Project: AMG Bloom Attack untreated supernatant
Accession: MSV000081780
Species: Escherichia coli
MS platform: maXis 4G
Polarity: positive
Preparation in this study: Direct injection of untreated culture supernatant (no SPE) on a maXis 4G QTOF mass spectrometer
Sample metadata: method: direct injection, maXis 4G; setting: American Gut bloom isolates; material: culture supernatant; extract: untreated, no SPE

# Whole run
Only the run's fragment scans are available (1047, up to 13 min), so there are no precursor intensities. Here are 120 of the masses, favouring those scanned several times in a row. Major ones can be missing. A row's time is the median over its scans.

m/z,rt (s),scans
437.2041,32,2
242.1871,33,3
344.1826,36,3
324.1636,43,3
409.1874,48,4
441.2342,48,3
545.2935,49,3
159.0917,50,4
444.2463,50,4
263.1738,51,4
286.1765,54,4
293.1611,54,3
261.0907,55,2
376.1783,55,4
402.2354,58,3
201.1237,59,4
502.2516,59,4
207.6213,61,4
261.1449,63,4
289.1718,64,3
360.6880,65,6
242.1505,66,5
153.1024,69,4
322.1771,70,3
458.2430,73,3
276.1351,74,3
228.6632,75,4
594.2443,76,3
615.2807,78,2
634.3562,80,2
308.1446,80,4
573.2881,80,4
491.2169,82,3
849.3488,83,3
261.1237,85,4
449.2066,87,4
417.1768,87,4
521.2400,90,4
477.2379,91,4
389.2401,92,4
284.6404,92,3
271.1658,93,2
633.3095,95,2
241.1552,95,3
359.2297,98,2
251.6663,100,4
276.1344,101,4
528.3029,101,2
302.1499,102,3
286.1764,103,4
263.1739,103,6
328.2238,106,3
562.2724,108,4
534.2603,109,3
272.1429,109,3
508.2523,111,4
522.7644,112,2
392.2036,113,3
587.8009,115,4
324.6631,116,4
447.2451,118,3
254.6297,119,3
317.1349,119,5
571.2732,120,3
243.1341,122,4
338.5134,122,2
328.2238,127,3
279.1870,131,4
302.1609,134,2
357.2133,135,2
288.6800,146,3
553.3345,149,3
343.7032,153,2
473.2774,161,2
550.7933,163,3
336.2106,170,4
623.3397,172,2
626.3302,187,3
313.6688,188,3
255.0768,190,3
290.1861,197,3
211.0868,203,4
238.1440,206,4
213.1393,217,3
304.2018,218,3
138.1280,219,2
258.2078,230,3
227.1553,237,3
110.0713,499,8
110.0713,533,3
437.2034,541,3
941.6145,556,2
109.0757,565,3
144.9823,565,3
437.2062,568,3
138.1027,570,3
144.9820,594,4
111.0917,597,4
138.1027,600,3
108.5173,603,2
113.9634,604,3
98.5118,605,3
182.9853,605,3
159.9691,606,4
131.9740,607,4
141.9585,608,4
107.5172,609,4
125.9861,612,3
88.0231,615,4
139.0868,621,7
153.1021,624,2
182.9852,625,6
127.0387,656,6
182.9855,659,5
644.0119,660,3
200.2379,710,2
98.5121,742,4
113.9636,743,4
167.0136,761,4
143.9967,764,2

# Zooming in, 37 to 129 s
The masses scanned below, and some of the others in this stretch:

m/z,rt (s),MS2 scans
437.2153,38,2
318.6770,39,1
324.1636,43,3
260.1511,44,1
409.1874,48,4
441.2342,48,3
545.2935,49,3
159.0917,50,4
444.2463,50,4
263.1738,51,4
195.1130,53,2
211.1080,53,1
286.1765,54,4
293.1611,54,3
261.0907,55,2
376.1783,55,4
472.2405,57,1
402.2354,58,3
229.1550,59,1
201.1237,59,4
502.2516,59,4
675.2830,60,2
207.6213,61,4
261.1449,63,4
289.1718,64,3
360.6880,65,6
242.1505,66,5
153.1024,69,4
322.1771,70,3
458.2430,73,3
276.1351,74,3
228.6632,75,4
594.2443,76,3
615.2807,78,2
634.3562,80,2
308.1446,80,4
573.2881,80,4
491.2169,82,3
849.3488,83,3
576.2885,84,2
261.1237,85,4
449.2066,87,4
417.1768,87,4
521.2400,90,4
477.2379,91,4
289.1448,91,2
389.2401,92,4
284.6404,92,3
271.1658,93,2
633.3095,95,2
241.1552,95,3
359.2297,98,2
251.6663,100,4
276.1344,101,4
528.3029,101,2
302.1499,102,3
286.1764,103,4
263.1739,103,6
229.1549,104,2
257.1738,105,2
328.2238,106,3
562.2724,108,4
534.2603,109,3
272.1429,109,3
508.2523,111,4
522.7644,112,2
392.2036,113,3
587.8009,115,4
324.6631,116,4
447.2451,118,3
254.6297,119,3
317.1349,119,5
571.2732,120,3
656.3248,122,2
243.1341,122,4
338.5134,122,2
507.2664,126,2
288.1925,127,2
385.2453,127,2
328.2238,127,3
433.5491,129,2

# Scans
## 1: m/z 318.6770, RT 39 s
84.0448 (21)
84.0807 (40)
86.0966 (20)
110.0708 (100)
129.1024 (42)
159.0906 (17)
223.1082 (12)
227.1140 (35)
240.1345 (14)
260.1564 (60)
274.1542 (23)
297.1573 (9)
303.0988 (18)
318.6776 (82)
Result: Low-mass fragments fit 110.0708 C5H8N3+, 86.0966 C5H12N+, 84.0807 C5H10N+, 84.0448 C4H6NO+. Commonly read as 110.0708 (histidine immonium), 86.0966 (leucine or isoleucine immonium), 84.0807 (lysine or pipecolate immonium), though other structures fit.

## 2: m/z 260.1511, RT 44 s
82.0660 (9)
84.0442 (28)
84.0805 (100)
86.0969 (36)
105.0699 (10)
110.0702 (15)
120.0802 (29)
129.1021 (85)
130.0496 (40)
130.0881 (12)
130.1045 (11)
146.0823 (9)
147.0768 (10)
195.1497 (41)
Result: Tentative composition C13H18N5O+. The call may need more than this one scan. Confidence 0.79.
Possible structures for C13H17N5O [M+H]+ (probability): 50% 1,N6-Hydroxy-epoxyoctenal-adenine, CCCCCC(O)c1cnc2c3[nH]cnc3ncn12; 50% something else
Annotated peaks: 129.1021 C6H13N2O+; 120.0802 C8H10N+; 110.0702 C5H8N3+; 105.0699 C8H9+; 86.0969 C5H12N+; 84.0805 C5H10N+; 84.0442 C4H6NO+; 82.0660 C5H8N+

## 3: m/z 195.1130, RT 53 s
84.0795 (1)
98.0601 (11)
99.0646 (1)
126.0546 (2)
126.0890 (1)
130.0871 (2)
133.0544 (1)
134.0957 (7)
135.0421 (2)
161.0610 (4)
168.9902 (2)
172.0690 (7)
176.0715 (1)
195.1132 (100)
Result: Tentative composition C10H15N2O2+. Confidence 0.83.
Annotated peaks: 195.1132 precursor; 134.0957 C9H12N+ loss of CH3NO2; 130.0871 C6H12NO2+ loss of C4H3N; 126.0546 C6H8NO2+ loss of C4H7N; 98.0601 C5H8NO+ loss of C5H7NO

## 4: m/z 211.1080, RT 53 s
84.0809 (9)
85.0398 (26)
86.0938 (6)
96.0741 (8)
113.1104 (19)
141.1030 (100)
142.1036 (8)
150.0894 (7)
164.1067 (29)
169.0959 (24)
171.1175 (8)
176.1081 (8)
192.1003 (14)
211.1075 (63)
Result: The ion is C10H15N2O3+. Confidence 0.96. Class: Carboxylic acids and derivatives. A better scan would help confirm this.
Possible structures for C10H14N2O3 [M+H]+ (probability): 11% 1-acetyl-3-(2-methylpropylidene)piperazine-2,5-dione, CC(=O)N1CC(=O)NC(=CC(C)C)C1=O; 89% something else
Annotated peaks: 211.1075 precursor; 169.0959 C8H13N2O2+ loss of C2H2O; 141.1030 C7H13N2O+ loss of C3H2O2; 85.0398 C3H5N2O+; 84.0809 C5H10N+

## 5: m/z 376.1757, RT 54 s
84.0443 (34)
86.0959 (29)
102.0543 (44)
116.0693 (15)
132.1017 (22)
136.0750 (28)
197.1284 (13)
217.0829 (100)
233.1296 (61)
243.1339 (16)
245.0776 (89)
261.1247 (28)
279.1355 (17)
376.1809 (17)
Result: Low-mass fragments fit 102.0543 C4H8NO2+, 86.0959 C5H12N+, 84.0443 C4H6NO+. Commonly read as 86.0959 (leucine or isoleucine immonium), 84.0443 (glutamate or glutamine fragment), though other structures fit.

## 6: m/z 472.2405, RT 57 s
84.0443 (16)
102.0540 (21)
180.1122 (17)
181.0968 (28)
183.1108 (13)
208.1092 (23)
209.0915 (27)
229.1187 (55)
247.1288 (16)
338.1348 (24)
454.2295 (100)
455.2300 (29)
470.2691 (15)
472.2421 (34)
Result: Tentative composition C20H34N5O8+. Confidence 0.72.
Possible structures for C20H33N5O8 [M+H]+ (probability): 13% CC(C)C(NC(=O)C(CCC(=O)O)NC(=O)C1CCCN1C(=O)C(N)CCC(N)=O)C(=O)O (in silico); 3% CC(C)C(NC(=O)C(CCC(=O)O)NC(=O)C(CCC(N)=O)NC(=O)C1CCCN1)C(=O)O (in silico); 84% something else
Annotated peaks: 472.2421 precursor; 454.2295 C20H32N5O7+ loss of H2O; 338.1348 C15H20N3O6+; 247.1288 C10H19N2O5+; 229.1187 C10H17N2O4+; 209.0915 C10H13N2O3+; 208.1092 C12H16O3+•; 183.1108 C7H13N5O+•; 181.0968 C9H13N2O2+; 180.1122 C9H14N3O+; 102.0540 C4H8NO2+; 84.0443 C4H6NO+

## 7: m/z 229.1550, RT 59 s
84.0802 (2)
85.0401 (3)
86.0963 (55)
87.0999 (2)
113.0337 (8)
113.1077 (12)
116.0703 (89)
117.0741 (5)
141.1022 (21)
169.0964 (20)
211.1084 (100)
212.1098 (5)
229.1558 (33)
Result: The ion is C11H21N2O3+. Confidence 0.98. Class: Carboxylic acids and derivatives. May be an in-source fragment.
Annotated peaks: 229.1558 precursor; 169.0964 C8H13N2O2+ loss of C3H8O; 141.1022 C7H13N2O+ loss of C4H8O2; 116.0703 C5H10NO2+; 113.1077 C6H13N2+; 113.0337 C4H5N2O2+; 86.0963 C5H12N+

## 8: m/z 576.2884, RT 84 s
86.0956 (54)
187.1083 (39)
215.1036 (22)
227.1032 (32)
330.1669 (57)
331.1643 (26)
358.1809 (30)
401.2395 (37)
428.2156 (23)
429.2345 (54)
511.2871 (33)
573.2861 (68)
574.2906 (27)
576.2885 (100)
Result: Low-mass fragments fit 86.0956 C5H12N+. Commonly read as 86.0956 (leucine or isoleucine immonium), though other structures fit.

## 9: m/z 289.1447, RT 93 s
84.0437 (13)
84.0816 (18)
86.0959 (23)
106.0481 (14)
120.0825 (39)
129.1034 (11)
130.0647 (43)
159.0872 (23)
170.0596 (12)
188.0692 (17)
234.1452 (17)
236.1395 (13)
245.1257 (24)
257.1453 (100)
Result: Low-mass fragments fit 130.0647 C9H8N+, 86.0959 C5H12N+, 84.0816 C5H10N+, 84.0437 C4H6NO+. Commonly read as 130.0647 (indole methylene), 86.0959 (leucine or isoleucine immonium), 84.0816 (lysine or pipecolate immonium), though other structures fit.

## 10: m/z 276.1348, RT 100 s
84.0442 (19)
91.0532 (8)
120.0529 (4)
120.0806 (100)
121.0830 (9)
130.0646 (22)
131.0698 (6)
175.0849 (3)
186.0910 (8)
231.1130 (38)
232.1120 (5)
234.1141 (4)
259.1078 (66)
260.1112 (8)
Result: The ion is C14H18N3O3+. Confidence 1.00. Class: Carboxylic acids and derivatives.
Annotated peaks: 259.1078 C14H15N2O3+ loss of NH3; 231.1130 C13H15N2O2+ loss of CH3NO; 186.0910 C12H12NO+ loss of C2H6N2O2; 130.0646 C9H8N+; 120.0806 C8H10N+; 91.0532 C7H7+; 84.0442 C4H6NO+

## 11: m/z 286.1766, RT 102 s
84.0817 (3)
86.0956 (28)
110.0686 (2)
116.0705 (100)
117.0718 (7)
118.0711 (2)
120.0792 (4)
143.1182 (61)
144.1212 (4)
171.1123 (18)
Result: Ion C13H24N3O4+, likely [M+H]+ of C13H23N3O4; structure open. Confidence 0.99. Class: Carboxylic acids and derivatives.
Possible structures for C13H23N3O4 [M+H]+ (probability): 26% Gly-Leu-Pro, CC(C)CC(NC(=O)CN)C(=O)N1CCCC1C(=O)O; 11% Gly-Ile-Pro, CCC(C)C(NC(=O)CN)C(=O)N1CCCC1C(=O)O; 5% CC(C)CC(N)C(=O)NCC(=O)N1CCCC1C(=O)O; 58% something else
Annotated peaks: 171.1123 C8H15N2O2+; 143.1182 C7H15N2O+; 116.0705 C5H10NO2+; 86.0956 C5H12N+

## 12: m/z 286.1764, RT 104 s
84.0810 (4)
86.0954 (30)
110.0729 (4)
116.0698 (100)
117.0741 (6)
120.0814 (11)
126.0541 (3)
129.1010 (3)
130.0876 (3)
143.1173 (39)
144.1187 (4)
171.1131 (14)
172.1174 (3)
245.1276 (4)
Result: Ion C13H24N3O4+, likely [M+H]+ of C13H23N3O4; structure open. Confidence 0.97. Class: Carboxylic acids and derivatives.
Possible structures for C13H23N3O4 [M+H]+ (probability): 26% Gly-Leu-Pro, CC(C)CC(NC(=O)CN)C(=O)N1CCCC1C(=O)O; 11% Gly-Ile-Pro, CCC(C)C(NC(=O)CN)C(=O)N1CCCC1C(=O)O; 5% CC(C)CC(N)C(=O)NCC(=O)N1CCCC1C(=O)O; 58% something else
Annotated peaks: 171.1131 C8H15N2O2+; 143.1173 C7H15N2O+; 120.0814 C8H10N+; 116.0698 C5H10NO2+; 86.0954 C5H12N+; 84.0810 C5H10N+

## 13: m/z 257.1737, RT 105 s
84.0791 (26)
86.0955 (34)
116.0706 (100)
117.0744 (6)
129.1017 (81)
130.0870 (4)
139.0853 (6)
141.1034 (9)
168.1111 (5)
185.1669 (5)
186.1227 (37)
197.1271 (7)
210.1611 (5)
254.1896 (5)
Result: Low-mass fragments fit 86.0955 C5H12N+. Commonly read as 86.0955 (leucine or isoleucine immonium), though other structures fit.

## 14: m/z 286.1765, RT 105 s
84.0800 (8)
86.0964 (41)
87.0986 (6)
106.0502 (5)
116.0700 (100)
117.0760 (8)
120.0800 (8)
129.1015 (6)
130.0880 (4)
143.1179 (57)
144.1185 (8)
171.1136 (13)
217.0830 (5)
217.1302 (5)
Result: Ion C13H24N3O4+, likely [M+H]+ of C13H23N3O4; structure open. Confidence 0.96. Class: Carboxylic acids and derivatives.
Possible structures for C13H23N3O4 [M+H]+ (probability): 26% Gly-Leu-Pro, CC(C)CC(NC(=O)CN)C(=O)N1CCCC1C(=O)O; 11% Gly-Ile-Pro, CCC(C)C(NC(=O)CN)C(=O)N1CCCC1C(=O)O; 5% CC(C)CC(N)C(=O)NCC(=O)N1CCCC1C(=O)O; 58% something else
Annotated peaks: 143.1179 C7H15N2O+; 129.1015 C6H13N2O+; 120.0800 C8H10N+; 116.0700 C5H10NO2+; 106.0502 C3H8NO3+; 86.0964 C5H12N+; 84.0800 C5H10N+

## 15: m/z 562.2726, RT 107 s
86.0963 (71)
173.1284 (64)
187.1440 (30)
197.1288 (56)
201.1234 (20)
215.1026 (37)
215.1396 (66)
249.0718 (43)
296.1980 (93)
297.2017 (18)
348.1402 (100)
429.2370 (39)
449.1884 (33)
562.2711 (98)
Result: Ion C23H40N5O11+, likely [M+H]+ of C23H39N5O11; structure open. Confidence 1.00. Class: Carboxylic acids and derivatives.
Annotated peaks: 562.2711 precursor; 348.1402 C13H22N3O8+; 249.0718 C8H13N2O7+; 215.1396 C10H19N2O3+; 215.1026 C9H15N2O4+; 201.1234 C9H17N2O3+; 197.1288 C10H17N2O2+; 187.1440 C9H19N2O2+; 173.1284 C8H17N2O2+; 86.0963 C5H12N+

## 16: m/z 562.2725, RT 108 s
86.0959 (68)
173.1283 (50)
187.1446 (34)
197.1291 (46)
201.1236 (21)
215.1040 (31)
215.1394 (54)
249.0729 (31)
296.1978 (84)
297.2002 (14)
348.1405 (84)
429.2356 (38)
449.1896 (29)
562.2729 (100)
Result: Ion C23H40N5O11+, likely [M+H]+ of C23H39N5O11; structure open. Confidence 1.00. Class: Carboxylic acids and derivatives.
Annotated peaks: 562.2729 precursor; 429.2356 C19H33N4O7+; 348.1405 C13H22N3O8+; 249.0729 C11H11N3O4+•; 215.1394 C10H19N2O3+; 215.1040 C12H13N3O+•; 201.1236 C9H17N2O3+; 197.1291 C10H17N2O2+; 187.1446 C9H19N2O2+; 173.1283 C8H17N2O2+; 86.0959 C5H12N+

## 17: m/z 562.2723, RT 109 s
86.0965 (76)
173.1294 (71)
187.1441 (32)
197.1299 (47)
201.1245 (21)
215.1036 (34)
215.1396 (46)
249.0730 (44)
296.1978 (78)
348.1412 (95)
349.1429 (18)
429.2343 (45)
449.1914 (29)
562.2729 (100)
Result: Ion C23H40N5O11+, likely [M+H]+ of C23H39N5O11; structure open. Confidence 1.00. Class: Carboxylic acids and derivatives.
Annotated peaks: 562.2729 precursor; 449.1914 C22H29N2O8+; 249.0730 C11H11N3O4+•; 215.1396 C10H19N2O3+; 215.1036 C9H15N2O4+; 201.1245 C12H15N3+•; 187.1441 C9H19N2O2+; 86.0965 C5H12N+

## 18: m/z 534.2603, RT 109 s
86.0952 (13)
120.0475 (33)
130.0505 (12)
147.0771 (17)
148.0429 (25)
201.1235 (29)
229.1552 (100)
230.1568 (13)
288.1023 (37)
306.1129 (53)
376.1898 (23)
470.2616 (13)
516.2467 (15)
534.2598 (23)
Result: Ion C22H40N5O8S+, likely [M+H]+ of C22H39N5O8S; structure open. Confidence 0.98. Class: Polypeptides.
Annotated peaks: 534.2598 precursor; 516.2467 C22H38N5O7S+ loss of H2O; 376.1898 C16H30N3O5S+; 229.1552 C11H21N2O3+; 201.1235 C9H17N2O3+; 148.0429 C5H10NO2S+; 147.0771 C5H11N2O3+; 130.0505 C5H8NO3+; 120.0475 C4H10NOS+; 86.0952 C5H12N+

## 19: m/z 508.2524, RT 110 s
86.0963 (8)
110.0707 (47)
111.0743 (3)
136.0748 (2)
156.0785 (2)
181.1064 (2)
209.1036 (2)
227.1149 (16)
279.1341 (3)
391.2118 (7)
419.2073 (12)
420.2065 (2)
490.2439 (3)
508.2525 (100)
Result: Ion C22H34N7O7+, likely [M+H]+ of C22H33N7O7; structure open. Confidence 0.92. Class: Polypeptides.
Possible structures for C22H33N7O7 [M+H]+ (probability): 21% CCC(C)C(NC(=O)CNC(=O)C1CCC(=O)N1)C(=O)NC(Cc1cnc[nH]1)C(=O)NC(C)C(=O)O (in silico); 79% something else
Annotated peaks: 508.2525 precursor; 419.2073 C22H25N7O2+•; 209.1036 C9H13N4O2+; 181.1064 C7H17O5+; 136.0748 C8H10NO+; 110.0707 C5H8N3+; 86.0963 C5H12N+

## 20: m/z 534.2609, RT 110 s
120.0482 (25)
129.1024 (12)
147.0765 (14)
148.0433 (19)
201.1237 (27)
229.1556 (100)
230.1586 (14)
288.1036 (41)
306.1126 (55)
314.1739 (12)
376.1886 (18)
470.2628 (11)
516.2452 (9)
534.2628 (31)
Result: Ion C22H40N5O8S+, likely [M+H]+ of C22H39N5O8S; structure open. Confidence 0.98. Class: Polypeptides.
Annotated peaks: 534.2628 precursor; 516.2452 C22H38N5O7S+ loss of H2O; 376.1886 C16H30N3O5S+; 288.1036 C16H18NO2S+; 229.1556 C11H21N2O3+; 201.1237 C9H17N2O3+; 148.0433 C5H10NO2S+; 147.0765 C5H11N2O3+; 129.1024 C6H13N2O+; 120.0482 C4H10NOS+

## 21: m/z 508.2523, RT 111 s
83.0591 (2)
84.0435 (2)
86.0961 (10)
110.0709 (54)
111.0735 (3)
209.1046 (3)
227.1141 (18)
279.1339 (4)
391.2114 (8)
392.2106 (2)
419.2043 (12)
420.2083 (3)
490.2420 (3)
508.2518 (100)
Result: Ion C22H34N7O7+, likely [M+H]+ of C22H33N7O7; structure open. Confidence 0.93. Class: Polypeptides.
Possible structures for C22H33N7O7 [M+H]+ (probability): 21% CCC(C)C(NC(=O)CNC(=O)C1CCC(=O)N1)C(=O)NC(Cc1cnc[nH]1)C(=O)NC(C)C(=O)O (in silico); 79% something else
Annotated peaks: 508.2518 precursor; 490.2420 C22H32N7O6+ loss of H2O; 419.2043 C19H27N6O5+ loss of C3H7NO2; 392.2106 C15H30N5O7+; 227.1141 C9H15N4O3+; 110.0709 C5H8N3+; 86.0961 C5H12N+

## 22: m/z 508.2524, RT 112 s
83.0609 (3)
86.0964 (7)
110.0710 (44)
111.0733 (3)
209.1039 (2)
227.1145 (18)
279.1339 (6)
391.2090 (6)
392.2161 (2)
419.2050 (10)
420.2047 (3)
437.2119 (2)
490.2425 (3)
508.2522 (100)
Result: Ion C22H34N7O7+, likely [M+H]+ of C22H33N7O7; structure open. Confidence 0.92. Class: Polypeptides.
Possible structures for C22H33N7O7 [M+H]+ (probability): 21% CCC(C)C(NC(=O)CNC(=O)C1CCC(=O)N1)C(=O)NC(Cc1cnc[nH]1)C(=O)NC(C)C(=O)O (in silico); 79% something else
Annotated peaks: 508.2522 precursor; 490.2425 C22H32N7O6+ loss of H2O; 391.2090 C18H27N6O4+; 209.1039 C9H13N4O2+; 110.0710 C5H8N3+; 86.0964 C5H12N+; 83.0609 C4H7N2+

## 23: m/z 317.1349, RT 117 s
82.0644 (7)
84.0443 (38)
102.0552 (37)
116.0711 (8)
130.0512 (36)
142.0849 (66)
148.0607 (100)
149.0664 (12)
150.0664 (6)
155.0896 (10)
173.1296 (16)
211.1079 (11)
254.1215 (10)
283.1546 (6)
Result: Ion C13H21N2O7+, likely [M+H]+ of C13H20N2O7; structure open. Confidence 0.90. Class: Carboxylic acids and derivatives.
Annotated peaks: 211.1079 C10H15N2O3+; 148.0607 C5H10NO4+; 142.0849 C7H12NO2+; 116.0711 C5H10NO2+; 102.0552 C4H8NO2+; 84.0443 C4H6NO+; 82.0644 C5H8N+

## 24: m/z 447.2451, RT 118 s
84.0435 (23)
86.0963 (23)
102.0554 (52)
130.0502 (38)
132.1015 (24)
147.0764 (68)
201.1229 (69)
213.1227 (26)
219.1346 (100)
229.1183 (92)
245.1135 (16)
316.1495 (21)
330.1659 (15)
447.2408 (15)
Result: Ion C19H35N4O8+, likely [M+H]+ of C19H34N4O8; structure open. Confidence 0.98.
Annotated peaks: 447.2408 precursor; 330.1659 C14H24N3O6+; 316.1495 C13H22N3O6+; 245.1135 C10H17N2O5+; 229.1183 C10H17N2O4+; 219.1346 C9H19N2O4+; 213.1227 C10H17N2O3+; 201.1229 C9H17N2O3+; 147.0764 C5H11N2O3+; 132.1015 C6H14NO2+; 130.0502 C5H8NO3+; 102.0554 C4H8NO2+; 86.0963 C5H12N+; 84.0435 C4H6NO+

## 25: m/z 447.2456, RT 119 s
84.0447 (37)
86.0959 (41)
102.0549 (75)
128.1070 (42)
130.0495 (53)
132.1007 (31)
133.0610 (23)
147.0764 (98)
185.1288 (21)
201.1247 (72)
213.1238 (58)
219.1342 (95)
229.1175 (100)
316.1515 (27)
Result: Ion C19H35N4O8+, likely [M+H]+ of C19H34N4O8; structure open. Confidence 0.98.
Annotated peaks: 229.1175 C10H17N2O4+; 219.1342 C9H19N2O4+; 213.1238 C10H17N2O3+; 201.1247 C12H15N3+•; 185.1288 C9H17N2O2+; 147.0764 C5H11N2O3+; 133.0610 C4H9N2O3+; 132.1007 C6H14NO2+; 130.0495 C5H8NO3+; 128.1070 C7H14NO+; 102.0549 C4H8NO2+; 86.0959 C5H12N+; 84.0447 C4H6NO+

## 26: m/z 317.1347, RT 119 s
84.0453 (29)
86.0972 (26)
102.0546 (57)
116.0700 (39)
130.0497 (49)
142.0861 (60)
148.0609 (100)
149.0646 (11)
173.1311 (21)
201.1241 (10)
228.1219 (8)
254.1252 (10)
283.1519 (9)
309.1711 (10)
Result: Ion C13H21N2O7+, likely [M+H]+ of C13H20N2O7; structure open. Confidence 0.95. Class: Carboxylic acids and derivatives.
Annotated peaks: 254.1252 C12H18N2O4+•; 228.1219 C11H18NO4+ loss of C2H3NO3; 201.1241 C9H17N2O3+; 148.0609 C5H10NO4+; 142.0861 C7H12NO2+; 130.0497 C5H8NO3+; 116.0700 C5H10NO2+; 102.0546 C4H8NO2+; 86.0972 C5H12N+; 84.0453 C4H6NO+

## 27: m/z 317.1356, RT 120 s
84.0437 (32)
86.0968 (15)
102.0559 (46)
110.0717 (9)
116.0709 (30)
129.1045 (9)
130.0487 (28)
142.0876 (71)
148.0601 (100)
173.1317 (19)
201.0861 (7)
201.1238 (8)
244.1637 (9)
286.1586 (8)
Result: Ion C13H21N2O7+, likely [M+H]+ of C13H20N2O7; structure open. Confidence 0.96. Class: Carboxylic acids and derivatives.
Annotated peaks: 201.1238 C9H17N2O3+; 201.0861 C8H13N2O4+; 148.0601 C5H10NO4+; 130.0487 C5H8NO3+; 116.0709 C5H10NO2+; 86.0968 C5H12N+; 84.0437 C4H6NO+

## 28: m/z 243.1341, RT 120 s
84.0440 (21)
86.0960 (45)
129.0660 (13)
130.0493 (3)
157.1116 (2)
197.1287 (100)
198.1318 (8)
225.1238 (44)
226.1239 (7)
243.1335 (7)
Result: Ion C11H19N2O4+, likely [M+H]+ of C11H18N2O4; structure open. Confidence 0.82. Class: Carboxylic acids and derivatives.
Possible structures for C11H18N2O4 [M+H]+ (probability): 7% 3-(5-butan-2-yl-3,6-dioxopiperazin-2-yl)propanoic acid, CCC(C)C1NC(=O)C(CCC(=O)O)NC1=O; 6% PyroglutamylIsoleucine, CCC(C)C(NC(=O)C1CCC(=O)N1)C(=O)O; 5% Pyroglutamylleucine, CC(C)CC(NC(=O)C1CCC(=O)N1)C(=O)O; 82% something else
Annotated peaks: 243.1335 precursor; 225.1238 C11H17N2O3+ loss of H2O; 197.1287 C10H17N2O2+ loss of CH2O2; 129.0660 C5H9N2O2+; 86.0960 C5H12N+; 84.0440 C4H6NO+

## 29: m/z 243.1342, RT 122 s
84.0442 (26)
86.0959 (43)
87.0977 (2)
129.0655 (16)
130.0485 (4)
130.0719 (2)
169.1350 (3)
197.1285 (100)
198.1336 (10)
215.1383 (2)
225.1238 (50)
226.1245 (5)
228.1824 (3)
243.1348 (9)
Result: Ion C11H19N2O4+, likely [M+H]+ of C11H18N2O4; structure open. Confidence 0.82. Class: Carboxylic acids and derivatives.
Possible structures for C11H18N2O4 [M+H]+ (probability): 7% 3-(5-butan-2-yl-3,6-dioxopiperazin-2-yl)propanoic acid, CCC(C)C1NC(=O)C(CCC(=O)O)NC1=O; 6% PyroglutamylIsoleucine, CCC(C)C(NC(=O)C1CCC(=O)N1)C(=O)O; 5% Pyroglutamylleucine, CC(C)CC(NC(=O)C1CCC(=O)N1)C(=O)O; 82% something else
Annotated peaks: 243.1348 precursor; 225.1238 C11H17N2O3+ loss of H2O; 197.1285 C10H17N2O2+ loss of CH2O2; 129.0655 C5H9N2O2+; 86.0959 C5H12N+; 84.0442 C4H6NO+

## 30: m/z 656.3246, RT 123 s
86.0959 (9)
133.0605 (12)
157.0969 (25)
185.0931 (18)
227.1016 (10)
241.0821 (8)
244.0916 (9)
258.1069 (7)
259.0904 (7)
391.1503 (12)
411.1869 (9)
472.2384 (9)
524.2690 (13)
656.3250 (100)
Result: Ion C28H46N7O11+, likely [M+H]+ of C28H45N7O11; structure open. Confidence 0.78.
Possible structures for C28H45N7O11 [M+H]+ (probability): 18% CCC(C)C(NC(=O)C(CCC(=O)O)NC(=O)C1CCCN1C(=O)C1CCCN1C(=O)C(N)CO)C(=O)NC(CC(N)=O)C(=O)O; 82% something else
Annotated peaks: 656.3250 precursor; 391.1503 C19H23N2O7+; 258.1069 C10H16N3O5+; 244.0916 C9H14N3O5+; 227.1016 C10H15N2O4+; 157.0969 C7H13N2O2+; 133.0605 C4H9N2O3+; 86.0959 C5H12N+

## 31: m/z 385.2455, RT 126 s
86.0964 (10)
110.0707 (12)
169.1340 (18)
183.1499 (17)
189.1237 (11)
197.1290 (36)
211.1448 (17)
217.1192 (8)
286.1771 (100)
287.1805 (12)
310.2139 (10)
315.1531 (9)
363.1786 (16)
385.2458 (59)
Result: Ion C18H33N4O5+, likely [M+H]+ of C18H32N4O5; structure open. Confidence 0.99. Class: Polypeptides.
Possible structures for C18H32N4O5 [M+H]+ (probability): 15% CC(C)CC(NC(=O)C1CCCN1C(=O)C(N)C(C)C)C(=O)NCC(=O)O (in silico); 4% CCC(C)C(NC(=O)C1CCCN1C(=O)C(N)C(C)C)C(=O)NCC(=O)O (in silico); 81% something else
Annotated peaks: 385.2458 precursor; 217.1192 C9H17N2O4+; 211.1448 C11H19N2O2+; 197.1290 C10H17N2O2+; 189.1237 C8H17N2O3+; 183.1499 C10H19N2O+; 169.1340 C9H17N2O+; 110.0707 C5H8N3+; 86.0964 C5H12N+

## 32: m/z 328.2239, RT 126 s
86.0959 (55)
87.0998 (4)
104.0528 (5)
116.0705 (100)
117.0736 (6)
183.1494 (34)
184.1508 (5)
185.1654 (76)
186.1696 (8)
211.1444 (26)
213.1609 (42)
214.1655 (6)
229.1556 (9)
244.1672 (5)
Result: The ion is C16H30N3O4+. Confidence 1.00. Class: Carboxylic acids and derivatives.
Annotated peaks: 229.1556 C11H21N2O3+ loss of C5H9NO; 211.1444 C11H19N2O2+; 185.1654 C10H21N2O+; 183.1494 C10H19N2O+; 116.0705 C5H10NO2+; 86.0959 C5H12N+

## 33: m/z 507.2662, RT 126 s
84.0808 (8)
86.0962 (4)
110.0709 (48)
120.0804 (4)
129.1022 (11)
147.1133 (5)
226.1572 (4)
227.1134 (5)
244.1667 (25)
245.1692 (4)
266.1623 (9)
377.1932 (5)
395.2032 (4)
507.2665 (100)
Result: Tentative formulas, best first: C21H39N4O10+ 0.12. Low-mass fragments fit 120.0804 C8H10N+, 86.0962 C5H12N+, 84.0808 C5H10N+. Commonly read as 84.0808 (lysine or pipecolate immonium), though other structures fit.

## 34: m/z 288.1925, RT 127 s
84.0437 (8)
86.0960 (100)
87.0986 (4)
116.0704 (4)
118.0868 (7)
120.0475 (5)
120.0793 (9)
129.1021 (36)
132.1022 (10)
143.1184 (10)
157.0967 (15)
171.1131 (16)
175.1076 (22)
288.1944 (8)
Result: Ion C13H26N3O4+, likely [M+H]+ of C13H25N3O4; structure open. Confidence 0.97. Class: Polypeptides.
Possible structures for C13H25N3O4 [M+H]+ (probability): 28% Leu-Gly-Val, CC(C)CC(N)C(=O)NCC(=O)NC(C(=O)O)C(C)C; 17% Ile-Gly-Val, CCC(C)C(N)C(=O)NCC(=O)NC(C(=O)O)C(C)C; 55% something else
Annotated peaks: 288.1944 precursor; 175.1076 C7H15N2O3+; 171.1131 C8H15N2O2+; 157.0967 C7H13N2O2+; 143.1184 C7H15N2O+; 132.1022 C6H14NO2+; 129.1021 C6H13N2O+; 118.0868 C5H12NO2+; 116.0704 C5H10NO2+; 86.0960 C5H12N+; 84.0437 C4H6NO+

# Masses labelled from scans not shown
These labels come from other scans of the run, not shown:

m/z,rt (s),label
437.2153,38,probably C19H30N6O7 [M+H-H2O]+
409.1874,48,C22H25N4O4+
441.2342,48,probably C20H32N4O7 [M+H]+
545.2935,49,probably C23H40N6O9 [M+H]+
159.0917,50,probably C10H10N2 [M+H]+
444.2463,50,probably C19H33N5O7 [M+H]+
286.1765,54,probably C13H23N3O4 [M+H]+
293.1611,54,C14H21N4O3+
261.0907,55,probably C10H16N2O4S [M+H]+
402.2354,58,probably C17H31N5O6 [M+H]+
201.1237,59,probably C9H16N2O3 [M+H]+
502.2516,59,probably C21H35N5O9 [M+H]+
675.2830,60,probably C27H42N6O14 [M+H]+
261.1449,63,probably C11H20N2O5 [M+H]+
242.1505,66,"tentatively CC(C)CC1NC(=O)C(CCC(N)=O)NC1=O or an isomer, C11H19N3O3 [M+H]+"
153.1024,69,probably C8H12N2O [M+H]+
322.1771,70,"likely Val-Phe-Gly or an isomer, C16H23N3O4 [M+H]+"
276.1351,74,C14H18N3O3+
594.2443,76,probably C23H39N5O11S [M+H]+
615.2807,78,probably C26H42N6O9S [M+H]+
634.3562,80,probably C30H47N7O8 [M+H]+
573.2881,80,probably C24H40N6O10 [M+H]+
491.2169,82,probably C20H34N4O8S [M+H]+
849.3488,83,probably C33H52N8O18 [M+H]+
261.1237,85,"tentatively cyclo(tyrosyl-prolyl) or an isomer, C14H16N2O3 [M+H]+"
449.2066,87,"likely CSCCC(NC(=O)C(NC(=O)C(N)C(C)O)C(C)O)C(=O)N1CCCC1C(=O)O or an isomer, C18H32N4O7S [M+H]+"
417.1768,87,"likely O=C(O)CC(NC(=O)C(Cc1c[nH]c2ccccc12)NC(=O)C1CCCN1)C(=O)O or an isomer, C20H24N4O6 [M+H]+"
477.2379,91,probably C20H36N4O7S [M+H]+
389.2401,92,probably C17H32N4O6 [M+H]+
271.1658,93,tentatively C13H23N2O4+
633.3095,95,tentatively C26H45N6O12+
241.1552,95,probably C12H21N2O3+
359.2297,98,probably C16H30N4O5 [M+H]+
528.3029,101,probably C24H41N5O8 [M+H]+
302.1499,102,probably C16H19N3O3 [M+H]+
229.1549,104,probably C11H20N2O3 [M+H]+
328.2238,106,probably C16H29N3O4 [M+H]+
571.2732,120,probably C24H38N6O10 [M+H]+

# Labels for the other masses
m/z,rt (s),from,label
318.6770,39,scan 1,unknown
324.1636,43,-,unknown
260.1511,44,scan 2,tentatively C13H18N5O+
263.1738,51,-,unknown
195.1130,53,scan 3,tentatively C10H15N2O2+
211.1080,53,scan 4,probably C10H15N2O3+
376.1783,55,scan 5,unknown
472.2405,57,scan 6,tentatively C20H34N5O8+
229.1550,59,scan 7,C11H21N2O3+
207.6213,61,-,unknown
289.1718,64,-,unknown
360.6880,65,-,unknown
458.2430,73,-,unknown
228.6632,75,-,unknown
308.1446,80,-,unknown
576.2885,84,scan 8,unknown
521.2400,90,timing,probably [2M+H]+ of the molecule that gives 261.1237 (tentatively cyclo(tyrosyl-prolyl) or an isomer)
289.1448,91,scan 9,unknown
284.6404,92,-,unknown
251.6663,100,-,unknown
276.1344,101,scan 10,C14H18N3O3+
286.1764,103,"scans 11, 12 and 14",probably C13H23N3O4 [M+H]+
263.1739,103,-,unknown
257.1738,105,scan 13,unknown
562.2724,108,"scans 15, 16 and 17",probably C23H39N5O11 [M+H]+
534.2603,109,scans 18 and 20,probably C22H39N5O8S [M+H]+
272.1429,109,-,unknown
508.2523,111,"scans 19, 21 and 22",probably C22H33N7O7 [M+H]+
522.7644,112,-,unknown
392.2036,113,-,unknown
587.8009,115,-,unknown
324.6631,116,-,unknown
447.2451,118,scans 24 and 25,probably C19H34N4O8 [M+H]+
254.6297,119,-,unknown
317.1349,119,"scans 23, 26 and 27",probably C13H20N2O7 [M+H]+
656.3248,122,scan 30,probably C28H45N7O11 [M+H]+
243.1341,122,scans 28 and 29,probably C11H18N2O4 [M+H]+
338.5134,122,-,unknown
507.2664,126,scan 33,unknown
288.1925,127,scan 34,probably C13H25N3O4 [M+H]+
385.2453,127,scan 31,probably C18H32N4O5 [M+H]+
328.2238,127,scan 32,C16H30N3O4+
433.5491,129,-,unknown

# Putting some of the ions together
- At 85 s, 2 masses probably come from one molecule, tentatively cyclo(tyrosyl-prolyl) or an isomer (C14H16N2O3): 261.1237 [M+H]+ and 521.2400 [2M+H]+.